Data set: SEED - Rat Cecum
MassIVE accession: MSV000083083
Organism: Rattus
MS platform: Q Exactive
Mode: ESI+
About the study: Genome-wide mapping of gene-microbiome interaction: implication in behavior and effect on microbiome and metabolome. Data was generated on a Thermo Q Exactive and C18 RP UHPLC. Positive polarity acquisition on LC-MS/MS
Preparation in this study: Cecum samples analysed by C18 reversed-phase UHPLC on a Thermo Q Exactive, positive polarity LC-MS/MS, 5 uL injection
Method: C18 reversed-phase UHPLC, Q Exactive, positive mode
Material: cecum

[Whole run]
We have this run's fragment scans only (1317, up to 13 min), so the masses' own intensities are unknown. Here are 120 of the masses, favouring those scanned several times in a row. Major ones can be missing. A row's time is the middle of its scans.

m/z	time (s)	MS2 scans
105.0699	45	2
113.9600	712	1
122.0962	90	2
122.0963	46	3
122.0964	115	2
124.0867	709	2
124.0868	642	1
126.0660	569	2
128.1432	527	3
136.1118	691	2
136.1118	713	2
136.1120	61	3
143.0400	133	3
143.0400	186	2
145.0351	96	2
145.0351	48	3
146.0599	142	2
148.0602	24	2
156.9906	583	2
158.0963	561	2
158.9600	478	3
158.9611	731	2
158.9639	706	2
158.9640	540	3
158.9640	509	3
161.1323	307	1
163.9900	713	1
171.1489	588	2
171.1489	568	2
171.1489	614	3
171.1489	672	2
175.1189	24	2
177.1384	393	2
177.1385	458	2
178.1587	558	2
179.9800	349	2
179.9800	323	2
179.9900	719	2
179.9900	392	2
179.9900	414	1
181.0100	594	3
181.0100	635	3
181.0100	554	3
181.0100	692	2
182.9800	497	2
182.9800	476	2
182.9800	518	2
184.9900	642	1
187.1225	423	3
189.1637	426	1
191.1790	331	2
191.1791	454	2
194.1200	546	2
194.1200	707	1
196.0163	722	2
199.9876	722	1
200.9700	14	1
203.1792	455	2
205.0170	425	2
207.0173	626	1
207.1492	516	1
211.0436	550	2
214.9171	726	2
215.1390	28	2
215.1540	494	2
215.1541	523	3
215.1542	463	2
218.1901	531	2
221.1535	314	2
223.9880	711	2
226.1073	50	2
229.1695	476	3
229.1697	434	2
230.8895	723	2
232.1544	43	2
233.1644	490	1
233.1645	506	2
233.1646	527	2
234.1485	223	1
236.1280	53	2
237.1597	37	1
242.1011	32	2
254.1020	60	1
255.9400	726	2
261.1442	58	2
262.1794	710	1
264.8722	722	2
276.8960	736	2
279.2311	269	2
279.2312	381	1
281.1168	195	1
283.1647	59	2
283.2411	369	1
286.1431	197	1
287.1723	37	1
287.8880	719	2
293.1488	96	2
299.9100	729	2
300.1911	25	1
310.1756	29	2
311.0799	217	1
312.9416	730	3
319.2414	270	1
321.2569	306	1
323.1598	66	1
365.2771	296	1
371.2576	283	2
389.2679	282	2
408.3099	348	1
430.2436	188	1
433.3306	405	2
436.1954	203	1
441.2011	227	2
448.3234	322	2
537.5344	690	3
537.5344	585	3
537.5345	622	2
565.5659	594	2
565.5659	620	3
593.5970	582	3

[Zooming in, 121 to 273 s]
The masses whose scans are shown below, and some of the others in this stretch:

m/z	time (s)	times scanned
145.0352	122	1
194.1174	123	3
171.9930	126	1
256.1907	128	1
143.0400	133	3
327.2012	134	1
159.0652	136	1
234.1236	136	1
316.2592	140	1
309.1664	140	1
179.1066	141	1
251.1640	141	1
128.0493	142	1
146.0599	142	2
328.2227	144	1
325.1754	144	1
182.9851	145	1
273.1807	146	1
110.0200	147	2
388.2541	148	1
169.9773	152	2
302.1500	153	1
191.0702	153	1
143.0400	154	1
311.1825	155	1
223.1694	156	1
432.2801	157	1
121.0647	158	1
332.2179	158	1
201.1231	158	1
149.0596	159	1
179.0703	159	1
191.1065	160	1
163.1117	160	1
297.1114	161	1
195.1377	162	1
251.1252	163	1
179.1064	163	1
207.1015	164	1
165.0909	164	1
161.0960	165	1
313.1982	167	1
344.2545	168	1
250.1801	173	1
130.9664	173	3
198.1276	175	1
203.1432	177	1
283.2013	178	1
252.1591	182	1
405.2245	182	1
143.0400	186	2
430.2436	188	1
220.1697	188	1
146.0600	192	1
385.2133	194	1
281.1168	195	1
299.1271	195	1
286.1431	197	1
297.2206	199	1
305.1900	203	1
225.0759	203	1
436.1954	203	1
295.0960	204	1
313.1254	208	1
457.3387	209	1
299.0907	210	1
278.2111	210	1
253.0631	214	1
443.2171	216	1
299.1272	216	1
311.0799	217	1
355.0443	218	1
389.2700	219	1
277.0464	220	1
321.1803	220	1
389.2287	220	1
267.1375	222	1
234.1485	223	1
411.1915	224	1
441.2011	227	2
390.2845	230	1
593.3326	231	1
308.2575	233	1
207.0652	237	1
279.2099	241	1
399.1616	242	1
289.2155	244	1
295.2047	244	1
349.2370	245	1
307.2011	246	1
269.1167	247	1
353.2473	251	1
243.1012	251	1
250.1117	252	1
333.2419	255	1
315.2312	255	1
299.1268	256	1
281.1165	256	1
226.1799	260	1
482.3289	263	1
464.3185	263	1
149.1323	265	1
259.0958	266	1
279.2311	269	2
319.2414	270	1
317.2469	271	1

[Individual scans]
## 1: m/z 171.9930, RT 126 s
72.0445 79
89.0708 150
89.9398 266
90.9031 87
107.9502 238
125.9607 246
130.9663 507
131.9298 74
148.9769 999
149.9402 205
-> Likely inorganic or metal-containing ion.

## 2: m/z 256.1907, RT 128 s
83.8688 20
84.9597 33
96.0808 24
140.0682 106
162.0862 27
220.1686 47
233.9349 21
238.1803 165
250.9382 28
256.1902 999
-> Tentative composition C14H26NO3+.

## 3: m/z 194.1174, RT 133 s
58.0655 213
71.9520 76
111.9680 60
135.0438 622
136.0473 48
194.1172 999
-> C11H16NO2+; most likely C11H16NO2 as [M]+. No structure assigned. A better scan would help confirm this.
Peak formulas, by exact mass: 58.0655: C3H8N+; 135.0438: C8H7O2+; 194.1172: C11H16NO2+ (precursor)
Candidates for C11H16NO2 [M]+, with the chance of each: (4-carboxyphenyl)methyl-trimethylazanium, C[N+](C)(C)Cc1ccc(C(=O)O)cc1: 43%; (3-carboxyphenyl)methyl-trimethylazanium, C[N+](C)(C)Cc1cccc(C(=O)O)c1: 3%; something else: 54%

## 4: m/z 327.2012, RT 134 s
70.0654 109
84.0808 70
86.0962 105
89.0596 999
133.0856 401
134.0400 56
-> By mass alone: 133.0856 C6H13O3+, 89.0596 C4H9O2+, 86.0962 C5H12N+, 84.0808 C5H10N+, 70.0654 C4H8N+. Commonly read as 133.0856 (polyethylene glycol unit), 89.0596 (polyethylene glycol unit), though other structures fit. Candidate ion formulas, none certain: C15H27N4O4+, score 0.13.

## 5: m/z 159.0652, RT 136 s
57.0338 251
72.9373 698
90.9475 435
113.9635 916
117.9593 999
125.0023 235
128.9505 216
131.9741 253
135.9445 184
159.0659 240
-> Tentative composition C7H11O4+. A better scan would help confirm this. Some main peaks are unassigned, so the spectrum may be mixed.

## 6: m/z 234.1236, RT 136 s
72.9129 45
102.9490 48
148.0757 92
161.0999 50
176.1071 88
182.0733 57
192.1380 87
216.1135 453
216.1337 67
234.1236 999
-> C12H16N3O2+; most likely C12H15N3O2 as [M+H]+. No structure assigned. A better scan would help confirm this.
Peak formulas, by exact mass: 148.0757: C9H10NO+; 176.1071: C11H14NO+; 216.1135: C12H14N3O+; 234.1236: C12H16N3O2+ (precursor)

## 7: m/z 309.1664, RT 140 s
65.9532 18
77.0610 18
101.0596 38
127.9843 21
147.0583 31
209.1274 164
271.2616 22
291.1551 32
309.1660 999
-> Precursor loses H2O to 291.1551. By mass alone: 101.0596 C5H9O2+. Candidate ion formulas, none certain: C12H25N2O7+, score 0.46.

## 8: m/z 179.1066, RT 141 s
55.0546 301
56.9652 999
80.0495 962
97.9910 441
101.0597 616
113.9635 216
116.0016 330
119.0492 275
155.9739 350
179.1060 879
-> Precursor loses C6H6 to 101.0597. By mass alone: 101.0597 C5H9O2+, 55.0546 C4H7+.

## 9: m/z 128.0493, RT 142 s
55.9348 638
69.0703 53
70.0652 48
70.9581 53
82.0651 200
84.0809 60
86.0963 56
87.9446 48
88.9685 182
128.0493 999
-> Tentative composition C9H6N+. This ion alone may not settle the call.

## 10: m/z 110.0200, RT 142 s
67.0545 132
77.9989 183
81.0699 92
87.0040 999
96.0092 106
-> Likely inorganic or metal-containing ion. A better scan would help confirm this.

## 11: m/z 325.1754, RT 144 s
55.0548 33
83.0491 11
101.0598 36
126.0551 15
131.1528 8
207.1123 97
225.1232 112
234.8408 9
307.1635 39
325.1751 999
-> Tentative composition C16H25N2O5+. A better scan would help confirm this.
Peak formulas, by exact mass: 55.0548: C4H7+; 83.0491: C5H7O+; 101.0598: C5H9O2+; 126.0551: C6H8NO2+; 207.1123: C11H15N2O2+; 225.1232: C11H17N2O3+; 307.1635: C16H23N2O4+; 325.1751: C16H25N2O5+ (precursor)

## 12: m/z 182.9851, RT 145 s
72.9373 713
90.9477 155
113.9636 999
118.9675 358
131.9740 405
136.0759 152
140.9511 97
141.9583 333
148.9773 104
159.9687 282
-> Likely inorganic or metal-containing ion.

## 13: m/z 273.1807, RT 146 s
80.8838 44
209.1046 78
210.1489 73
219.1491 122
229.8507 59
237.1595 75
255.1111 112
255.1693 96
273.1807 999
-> Tentative composition C13H25N2O4+. A better scan would help confirm this.
Peak formulas, by exact mass: 209.1046: C11H15NO3+•; 210.1489: C12H20NO2+; 219.1491: C13H19N2O+; 237.1595: C13H21N2O2+; 255.1693: C13H23N2O3+; 273.1807: C13H25N2O4+ (precursor)
Candidates for C13H24N2O4 [M+H]+, with the chance of each: 1,3-bis(2-hydroxybutyl)-5,5-dimethylimidazolidine-2,4-dione, CCC(O)CN1C(=O)N(CC(O)CC)C(C)(C)C1=O: 14%; CCCN=C1NC2C(CC(C(C)(C)O)C(O)C2O)O1: 3%; something else: 83%

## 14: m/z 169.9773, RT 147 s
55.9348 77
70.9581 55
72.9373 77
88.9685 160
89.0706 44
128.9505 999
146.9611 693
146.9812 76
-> Likely inorganic or metal-containing ion.

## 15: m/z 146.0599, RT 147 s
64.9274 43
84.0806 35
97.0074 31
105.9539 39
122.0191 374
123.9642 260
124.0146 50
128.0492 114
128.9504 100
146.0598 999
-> Ion formula C9H8NO+; adduct and structure open.

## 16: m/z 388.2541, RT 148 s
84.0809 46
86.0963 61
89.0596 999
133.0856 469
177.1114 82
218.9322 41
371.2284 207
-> [M+NH4]+ of C16H34O9, probably Octaethylene glycol, OCCOCCOCCOCCOCCOCCOCCOCCO. Likely class: Organooxygen compounds.
Peak formulas, by exact mass: 89.0596: C4H9O2+; 133.0856: C6H13O3+; 177.1114: C8H17O4+; 371.2284: C16H35O9+
Candidates for C16H34O9 [M+NH4]+, with the chance of each: Octaethylene glycol, OCCOCCOCCOCCOCCOCCOCCOCCO: 90%; something else: 10%

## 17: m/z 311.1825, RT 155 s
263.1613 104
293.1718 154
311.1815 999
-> Tentative composition C15H28NaO5+.
Peak formulas, by exact mass: 263.1613: C14H24NaO3+; 293.1718: C15H26NaO4+; 311.1815: C15H28NaO5+ (precursor)

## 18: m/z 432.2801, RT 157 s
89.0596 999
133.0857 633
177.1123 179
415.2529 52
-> [M+NH4]+ of C18H38O10, probably Nonaethylene glycol, OCCOCCOCCOCCOCCOCCOCCOCCOCCO. Likely class: Organooxygen compounds.
Peak formulas, by exact mass: 89.0596: C4H9O2+; 133.0857: C6H13O3+; 177.1123: C8H17O4+; 415.2529: C18H39O10+
Candidates for C18H38O10 [M+NH4]+, with the chance of each: Nonaethylene glycol, OCCOCCOCCOCCOCCOCCOCCOCCOCCO: 87%; something else: 13%

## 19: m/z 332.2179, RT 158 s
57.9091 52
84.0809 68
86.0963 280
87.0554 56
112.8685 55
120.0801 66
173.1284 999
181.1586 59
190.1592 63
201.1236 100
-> C15H30N3O5+; most likely C15H29N3O5 as [M+H]+. No structure assigned. Likely class: Carboxylic acids and derivatives.
Peak formulas, by exact mass: 84.0809: C5H10N+; 86.0963: C5H12N+; 87.0554: C3H7N2O+; 120.0801: C8H10N+; 173.1284: C8H17N2O2+; 181.1586: C12H21O+; 190.1592: C13H20N+; 201.1236: C9H17N2O3+
Candidates for C15H29N3O5 [M+H]+, with the chance of each: Ser-Ile-Ile, CCC(C)C(NC(=O)C(NC(=O)C(N)CO)C(C)CC)C(=O)O: 16%; Ser-Ile-Leu, CCC(C)C(NC(=O)C(N)CO)C(=O)NC(CC(C)C)C(=O)O: 10%; Ser-Leu-Leu, CC(C)CC(NC(=O)C(CC(C)C)NC(=O)C(N)CO)C(=O)O: 4%; Ser-Leu-Ile, CCC(C)C(NC(=O)C(CC(C)C)NC(=O)C(N)CO)C(=O)O: 4%; something else: 66%

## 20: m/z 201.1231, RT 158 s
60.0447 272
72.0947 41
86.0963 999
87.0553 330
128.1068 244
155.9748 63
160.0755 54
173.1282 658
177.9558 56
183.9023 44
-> C9H17N2O3+; most likely C9H16N2O3 as [M+H]+. No structure assigned. Likely class: Carboxylic acids and derivatives.
Peak formulas, by exact mass: 60.0447: C2H6NO+; 86.0963: C5H12N+; 87.0553: C3H7N2O+; 128.1068: C7H14NO+; 173.1282: C8H17N2O2+
Candidates for C9H16N2O3 [M+H]+, with the chance of each: Cyclo-(Ile-Ser), CCC(C)C1NC(=O)C(CO)NC1=O: 21%; CC(C)CC1N=C(O)C(CO)N=C1O: 19%; something else: 60%

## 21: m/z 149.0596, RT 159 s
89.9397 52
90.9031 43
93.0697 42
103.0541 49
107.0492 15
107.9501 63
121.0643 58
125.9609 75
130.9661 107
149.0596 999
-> Tentative composition C9H9O2+. Possibly formed in the source.

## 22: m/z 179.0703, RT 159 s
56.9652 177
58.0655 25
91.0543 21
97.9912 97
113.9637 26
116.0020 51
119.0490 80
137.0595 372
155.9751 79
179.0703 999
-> C10H11O3+; most likely C10H10O3 as [M+H]+. No structure assigned.
Peak formulas, by exact mass: 91.0543: C7H7+; 119.0490: C8H7O+; 137.0595: C8H9O2+; 179.0703: C10H11O3+ (precursor)

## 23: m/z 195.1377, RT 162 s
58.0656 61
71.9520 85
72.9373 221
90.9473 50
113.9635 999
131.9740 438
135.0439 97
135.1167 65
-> C12H19O2+; most likely C12H18O2 as [M+H]+. No structure assigned. Some main peaks are unassigned, so the spectrum may be mixed.

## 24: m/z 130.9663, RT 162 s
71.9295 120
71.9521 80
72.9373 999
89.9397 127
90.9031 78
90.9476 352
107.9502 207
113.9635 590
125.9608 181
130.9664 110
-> Likely inorganic or metal-containing ion.

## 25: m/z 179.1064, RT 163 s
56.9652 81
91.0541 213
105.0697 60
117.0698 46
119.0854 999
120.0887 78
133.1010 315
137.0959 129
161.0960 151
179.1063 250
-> C11H15O2+; most likely C11H14O2 as [M+H]+. No structure assigned.
Peak formulas, by exact mass: 91.0541: C7H7+; 105.0697: C8H9+; 117.0698: C9H9+; 119.0854: C9H11+; 133.1010: C10H13+; 137.0959: C9H13O+; 161.0960: C11H13O+; 179.1063: C11H15O2+ (precursor)

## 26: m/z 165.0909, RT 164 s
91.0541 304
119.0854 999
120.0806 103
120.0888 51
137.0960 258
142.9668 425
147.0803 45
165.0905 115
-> Precursor loses CO to 137.0960, CH2O2 to 119.0854. By mass alone: 137.0960 C9H13O+, 120.0806 C8H10N+, 119.0854 C9H11+, 91.0541 C7H7+. Commonly read as 91.0541 (benzyl or tropylium), though other structures fit.

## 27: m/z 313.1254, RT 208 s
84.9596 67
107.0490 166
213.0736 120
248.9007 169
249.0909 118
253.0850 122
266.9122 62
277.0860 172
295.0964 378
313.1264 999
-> By mass alone: 107.0490 C7H7O+.

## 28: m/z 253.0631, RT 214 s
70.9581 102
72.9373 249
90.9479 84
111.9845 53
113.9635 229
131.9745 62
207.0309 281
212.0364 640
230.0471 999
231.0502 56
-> Probably not a sample metabolite as such: iron adduct ion, FeC10H17N2O2+.

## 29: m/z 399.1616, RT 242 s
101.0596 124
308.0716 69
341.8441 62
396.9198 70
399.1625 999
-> Ion formula C17H28NaO9+; adduct and structure open. A better scan would help confirm this.

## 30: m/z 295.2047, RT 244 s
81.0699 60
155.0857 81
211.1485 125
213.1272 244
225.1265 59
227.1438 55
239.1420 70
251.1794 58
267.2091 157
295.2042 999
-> Ion formula C21H27O+; adduct and structure open.
Peak formulas, by exact mass: 81.0699: C6H9+; 155.0857: C12H11+; 211.1485: C16H19+; 213.1272: C15H17O+; 225.1265: C16H17O+; 227.1438: C16H19O+; 239.1420: C17H19O+; 251.1794: C19H23+; 267.2091: C20H27+; 295.2042: C21H27O+ (precursor)

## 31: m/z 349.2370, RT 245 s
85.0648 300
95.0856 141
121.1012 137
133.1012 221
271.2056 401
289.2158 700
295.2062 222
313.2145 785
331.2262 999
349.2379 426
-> C21H33O4+; most likely C21H32O4 as [M+H]+. No structure assigned.
Peak formulas, by exact mass: 85.0648: C5H9O+; 95.0856: C7H11+; 121.1012: C9H13+; 133.1012: C10H13+; 271.2056: C19H27O+; 289.2158: C19H29O2+; 295.2062: C21H27O+; 313.2145: C21H29O2+; 331.2262: C21H31O3+; 349.2379: C21H33O4+ (precursor)
Candidates for C21H32O4 [M+H]+, with the chance of each: CC(=O)C1(O)CCC2C3CCC4CC(O)CCC4(C)C3C(=O)CC21C: 35%; CC(=O)C1CCC2C3CCC4CC(O)C(O)CC4(C)C3C(=O)CC12C: 9%; Alfadolone, CC12CC(=O)C3C(CCC4CC(O)CCC43C)C1CCC2C(=O)CO: 8%; CC(=O)C1CCC2C3CCC4CC(=O)C(O)(O)CC4(C)C3CCC12C: 4%; CC(=O)C1CCC2C3CCC4CC5(O)CCC4(C)C3(O5)C(O)CC12C: 3%; something else: 41%

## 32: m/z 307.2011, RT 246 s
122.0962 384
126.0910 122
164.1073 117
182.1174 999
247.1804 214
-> Tentative composition C17H27N2O3+.
Peak formulas, by exact mass: 122.0962: C8H12N+; 126.0910: C7H12NO+; 164.1073: C10H14NO+; 182.1174: C10H16NO2+; 247.1804: C15H23N2O+

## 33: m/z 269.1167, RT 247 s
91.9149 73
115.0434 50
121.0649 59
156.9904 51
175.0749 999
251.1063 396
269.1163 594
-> Ion formula C17H17O3+; adduct and structure open.
Peak formulas, by exact mass: 121.0649: C8H9O+; 175.0749: C11H11O2+; 251.1063: C17H15O2+; 269.1163: C17H17O3+ (precursor)
Candidates, with the chance of each: Diphenolic acid, CC(CCC(=O)O)(c1ccc(O)cc1)c1ccc(O)cc1 as [M+H-H2O]+: 29%; CC(=O)C(=Cc1ccc(O)cc1)Cc1ccc(O)cc1 as [M+H]+: 6%; something else: 65%

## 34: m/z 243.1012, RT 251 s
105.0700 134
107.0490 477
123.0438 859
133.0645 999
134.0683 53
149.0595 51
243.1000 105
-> Putatively Equol (C15H14O3, [M+H]+): Oc1ccc(C2COc3cc(O)ccc3C2)cc1. Belongs to Phenylpropanoids and polyketides > Isoflavonoids.
Peak formulas, by exact mass: 105.0700: C8H9+; 107.0490: C7H7O+ hydroxybenzyl; 123.0438: C7H7O2+; 133.0645: C9H9O+; 149.0595: C9H9O2+; 243.1000: C15H15O3+ (precursor)

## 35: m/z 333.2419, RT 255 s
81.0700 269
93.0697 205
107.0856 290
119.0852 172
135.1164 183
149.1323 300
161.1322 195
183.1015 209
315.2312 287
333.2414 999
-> Ion formula C21H33O3+; adduct and structure open.
Peak formulas, by exact mass: 81.0700: C6H9+; 93.0697: C7H9+; 107.0856: C8H11+; 119.0852: C9H11+; 135.1164: C10H15+; 149.1323: C11H17+; 161.1322: C12H17+; 183.1015: C10H15O3+; 315.2312: C21H31O2+; 333.2414: C21H33O3+ (precursor)

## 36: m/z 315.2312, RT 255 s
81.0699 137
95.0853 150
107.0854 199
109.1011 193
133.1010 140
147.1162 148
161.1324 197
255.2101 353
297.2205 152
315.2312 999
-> Ion formula C21H31O2+; adduct and structure open.
Peak formulas, by exact mass: 81.0699: C6H9+; 95.0853: C7H11+; 107.0854: C8H11+; 109.1011: C8H13+; 133.1010: C10H13+; 147.1162: C11H15+; 161.1324: C12H17+; 255.2101: C19H27+; 297.2205: C21H29O+; 315.2312: C21H31O2+ (precursor)

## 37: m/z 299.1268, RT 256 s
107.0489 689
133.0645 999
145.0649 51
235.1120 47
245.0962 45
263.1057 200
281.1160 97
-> Putatively Enterolactone (C18H18O4, [M+H]+): O=C1OCC(Cc2cccc(O)c2)C1Cc1cccc(O)c1 No standard was run, so an isomer is possible. Belongs to Furanoid lignans.
Peak formulas, by exact mass: 107.0489: C7H7O+; 133.0645: C9H9O+; 145.0649: C10H9O+; 235.1120: C17H15O+; 245.0962: C18H13O+; 263.1057: C18H15O2+; 281.1160: C18H17O3+

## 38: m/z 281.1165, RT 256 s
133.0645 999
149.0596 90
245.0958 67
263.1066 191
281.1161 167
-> Elutes with scan 37, and together they fit one molecule, C18H18O4, as [M+H]+ there and [M+H-H2O]+ here. The ion is then C18H17O3+.
Peak formulas, by exact mass: 133.0645: C9H9O+; 149.0596: C9H9O2+; 245.0958: C18H13O+; 263.1066: C18H15O2+; 281.1161: C18H17O3+ (precursor)

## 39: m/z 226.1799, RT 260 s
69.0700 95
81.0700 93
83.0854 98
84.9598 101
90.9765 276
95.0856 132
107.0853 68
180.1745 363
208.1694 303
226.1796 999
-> Ion formula C13H24NO2+; adduct and structure open.
Peak formulas, by exact mass: 69.0700: C5H9+; 81.0700: C6H9+; 83.0854: C6H11+; 95.0856: C7H11+; 107.0853: C8H11+; 180.1745: C12H22N+; 208.1694: C13H22NO+; 226.1796: C13H24NO2+ (precursor)

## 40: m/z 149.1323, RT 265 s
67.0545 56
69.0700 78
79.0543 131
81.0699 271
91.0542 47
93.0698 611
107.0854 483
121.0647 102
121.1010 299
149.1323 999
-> Ion formula C11H17+; adduct and structure open.
Peak formulas, by exact mass: 67.0545: C5H7+; 69.0700: C5H9+; 79.0543: C6H7+; 81.0699: C6H9+; 91.0542: C7H7+; 93.0698: C7H9+; 107.0854: C8H11+; 121.1010: C9H13+; 149.1323: C11H17+ (precursor)

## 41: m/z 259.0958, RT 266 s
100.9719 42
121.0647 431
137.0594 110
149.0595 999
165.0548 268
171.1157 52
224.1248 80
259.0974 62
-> Ion formula C15H15O4+; adduct and structure open. Likely class: Stilbenes.
Peak formulas, by exact mass: 121.0647: C8H9O+; 137.0594: C8H9O2+; 149.0595: C9H9O2+; 165.0548: C9H9O3+; 171.1157: C13H15+; 259.0974: C15H15O4+ (precursor)

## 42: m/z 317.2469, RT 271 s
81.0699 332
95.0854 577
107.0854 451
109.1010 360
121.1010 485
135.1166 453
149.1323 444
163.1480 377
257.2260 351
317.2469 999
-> Ion formula C21H33O2+; adduct and structure open.
Peak formulas, by exact mass: 81.0699: C6H9+; 95.0854: C7H11+; 107.0854: C8H11+; 109.1010: C8H13+; 121.1010: C9H13+; 135.1166: C10H15+; 149.1323: C11H17+; 163.1480: C12H19+; 257.2260: C19H29+; 317.2469: C21H33O2+ (precursor)

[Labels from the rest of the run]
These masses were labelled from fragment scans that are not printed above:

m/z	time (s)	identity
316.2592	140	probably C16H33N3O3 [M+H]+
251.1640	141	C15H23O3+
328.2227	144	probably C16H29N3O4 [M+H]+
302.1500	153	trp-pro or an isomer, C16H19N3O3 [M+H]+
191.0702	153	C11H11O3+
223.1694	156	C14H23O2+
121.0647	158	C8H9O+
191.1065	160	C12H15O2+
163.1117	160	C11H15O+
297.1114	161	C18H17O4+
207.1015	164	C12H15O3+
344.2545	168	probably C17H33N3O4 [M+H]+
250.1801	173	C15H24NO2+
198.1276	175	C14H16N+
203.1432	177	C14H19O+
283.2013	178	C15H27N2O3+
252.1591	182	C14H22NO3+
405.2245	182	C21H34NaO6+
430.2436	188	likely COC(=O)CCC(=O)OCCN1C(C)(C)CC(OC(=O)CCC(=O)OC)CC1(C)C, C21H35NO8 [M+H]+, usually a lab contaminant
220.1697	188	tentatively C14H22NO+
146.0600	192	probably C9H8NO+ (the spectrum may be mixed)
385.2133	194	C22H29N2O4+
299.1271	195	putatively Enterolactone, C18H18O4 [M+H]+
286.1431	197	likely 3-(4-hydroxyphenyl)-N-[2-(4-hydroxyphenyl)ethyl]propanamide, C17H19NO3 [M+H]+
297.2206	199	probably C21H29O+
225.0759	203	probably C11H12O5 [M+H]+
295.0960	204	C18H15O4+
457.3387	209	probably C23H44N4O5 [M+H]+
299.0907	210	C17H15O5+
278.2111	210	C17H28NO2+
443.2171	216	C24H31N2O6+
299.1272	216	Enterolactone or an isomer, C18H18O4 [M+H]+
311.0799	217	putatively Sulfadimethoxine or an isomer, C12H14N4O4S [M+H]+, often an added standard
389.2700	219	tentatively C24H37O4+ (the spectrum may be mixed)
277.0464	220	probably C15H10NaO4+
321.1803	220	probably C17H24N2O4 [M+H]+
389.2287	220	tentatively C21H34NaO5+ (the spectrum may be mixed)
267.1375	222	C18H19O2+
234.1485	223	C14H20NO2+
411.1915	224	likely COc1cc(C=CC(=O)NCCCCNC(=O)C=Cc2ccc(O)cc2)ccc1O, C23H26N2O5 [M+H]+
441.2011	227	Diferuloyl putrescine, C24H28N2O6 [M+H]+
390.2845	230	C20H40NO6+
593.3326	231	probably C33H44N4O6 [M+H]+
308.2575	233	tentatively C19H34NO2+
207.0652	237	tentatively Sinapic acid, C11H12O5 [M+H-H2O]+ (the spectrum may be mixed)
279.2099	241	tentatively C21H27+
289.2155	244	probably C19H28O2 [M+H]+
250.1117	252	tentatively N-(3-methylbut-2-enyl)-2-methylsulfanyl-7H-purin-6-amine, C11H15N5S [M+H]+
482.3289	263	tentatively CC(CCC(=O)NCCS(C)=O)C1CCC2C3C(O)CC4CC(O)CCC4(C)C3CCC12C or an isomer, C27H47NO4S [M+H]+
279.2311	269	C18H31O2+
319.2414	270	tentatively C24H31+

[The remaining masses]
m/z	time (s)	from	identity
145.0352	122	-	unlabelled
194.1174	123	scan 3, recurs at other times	probably C11H16NO2 [M]+ (perhaps background, or a peak's tail)
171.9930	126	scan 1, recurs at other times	probably an inorganic or metal-containing ion (perhaps background, or a peak's tail)
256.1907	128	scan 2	tentatively C14H26NO3+
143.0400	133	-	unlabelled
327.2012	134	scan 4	unlabelled
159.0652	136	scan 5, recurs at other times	tentatively C7H11O4+ (the spectrum may be mixed) (perhaps background, or a peak's tail)
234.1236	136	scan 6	probably C12H15N3O2 [M+H]+
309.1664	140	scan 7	unlabelled
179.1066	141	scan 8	unlabelled
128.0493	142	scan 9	tentatively C9H6N+
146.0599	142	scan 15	probably C9H8NO+
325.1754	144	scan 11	tentatively C16H25N2O5+
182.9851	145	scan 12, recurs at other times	probably an inorganic or metal-containing ion (perhaps background, or a peak's tail)
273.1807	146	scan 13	tentatively C13H25N2O4+
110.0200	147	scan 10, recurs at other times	probably an inorganic or metal-containing ion (perhaps background, or a peak's tail)
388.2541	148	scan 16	likely Octaethylene glycol, C16H34O9 [M+NH4]+, usually a lab contaminant
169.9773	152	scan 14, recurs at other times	probably an inorganic or metal-containing ion (perhaps background, or a peak's tail)
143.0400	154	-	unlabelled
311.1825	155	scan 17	tentatively C15H28NaO5+
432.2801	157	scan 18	likely Nonaethylene glycol, C18H38O10 [M+NH4]+, usually a lab contaminant
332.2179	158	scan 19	probably C15H29N3O5 [M+H]+
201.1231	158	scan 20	probably C9H16N2O3 [M+H]+
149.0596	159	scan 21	tentatively C9H9O2+
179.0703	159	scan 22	probably C10H10O3 [M+H]+
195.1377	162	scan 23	probably C12H18O2 [M+H]+ (the spectrum may be mixed)
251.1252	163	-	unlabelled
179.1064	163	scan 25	probably C11H14O2 [M+H]+
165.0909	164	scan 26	unlabelled
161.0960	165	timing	probably [M+H-H2O]+ of the molecule that gives 179.1064 (C11H14O2)
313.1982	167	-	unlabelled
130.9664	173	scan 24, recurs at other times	probably an inorganic or metal-containing ion (perhaps background, or a peak's tail)
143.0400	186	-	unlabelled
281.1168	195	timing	probably [M+H-H2O]+ of the molecule that gives 299.1271 (putatively Enterolactone)
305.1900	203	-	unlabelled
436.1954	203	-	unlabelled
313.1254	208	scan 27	unlabelled
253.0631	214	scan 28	probably an iron adduct ion
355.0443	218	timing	probably [M+2Na-H]+ of the molecule that gives 311.0799 (putatively Sulfadimethoxine or an isomer), often an added standard
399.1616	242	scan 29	probably C17H28NaO9+
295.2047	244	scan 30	C21H27O+
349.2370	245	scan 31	probably C21H32O4 [M+H]+
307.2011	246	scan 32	tentatively C17H27N2O3+
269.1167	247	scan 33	C17H17O3+
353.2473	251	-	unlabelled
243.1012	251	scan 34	putatively Equol, C15H14O3 [M+H]+
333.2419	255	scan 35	C21H33O3+
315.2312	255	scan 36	C21H31O2+
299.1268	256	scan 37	putatively Enterolactone, C18H18O4 [M+H]+
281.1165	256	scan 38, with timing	probably [M+H-H2O]+ of the molecule that gives 299.1268 (putatively Enterolactone)
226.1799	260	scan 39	C13H24NO2+
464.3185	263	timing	probably [M+H-H2O]+ of the molecule that gives 482.3289 (C27H47NO4S)
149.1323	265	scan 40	C11H17+
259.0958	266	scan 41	C15H15O4+
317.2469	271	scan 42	C21H33O2+

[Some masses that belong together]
- At 163 s, 2 masses probably come from one molecule, C11H14O2: 179.1064 [M+H]+ and 161.0960 [M+H-H2O]+.
- At 195 s, 2 masses probably come from one molecule, putatively Enterolactone (C18H18O4): 299.1271 [M+H]+ and 281.1168 [M+H-H2O]+.
- At 217 s, 2 masses probably come from one molecule, putatively Sulfadimethoxine or an isomer (C12H14N4O4S), often an added standard: 311.0799 [M+H]+ and 355.0443 [M+2Na-H]+.
- At 256 s, 2 masses probably come from one molecule, putatively Enterolactone (C18H18O4): 299.1268 [M+H]+ and 281.1165 [M+H-H2O]+.
- At 263 s, 2 masses probably come from one molecule, tentatively CC(CCC(=O)NCCS(C)=O)C1CCC2C3C(O)CC4CC(O)CCC4(C)C3CCC12C or an isomer (C27H47NO4S): 482.3289 [M+H]+ and 464.3185 [M+H-H2O]+.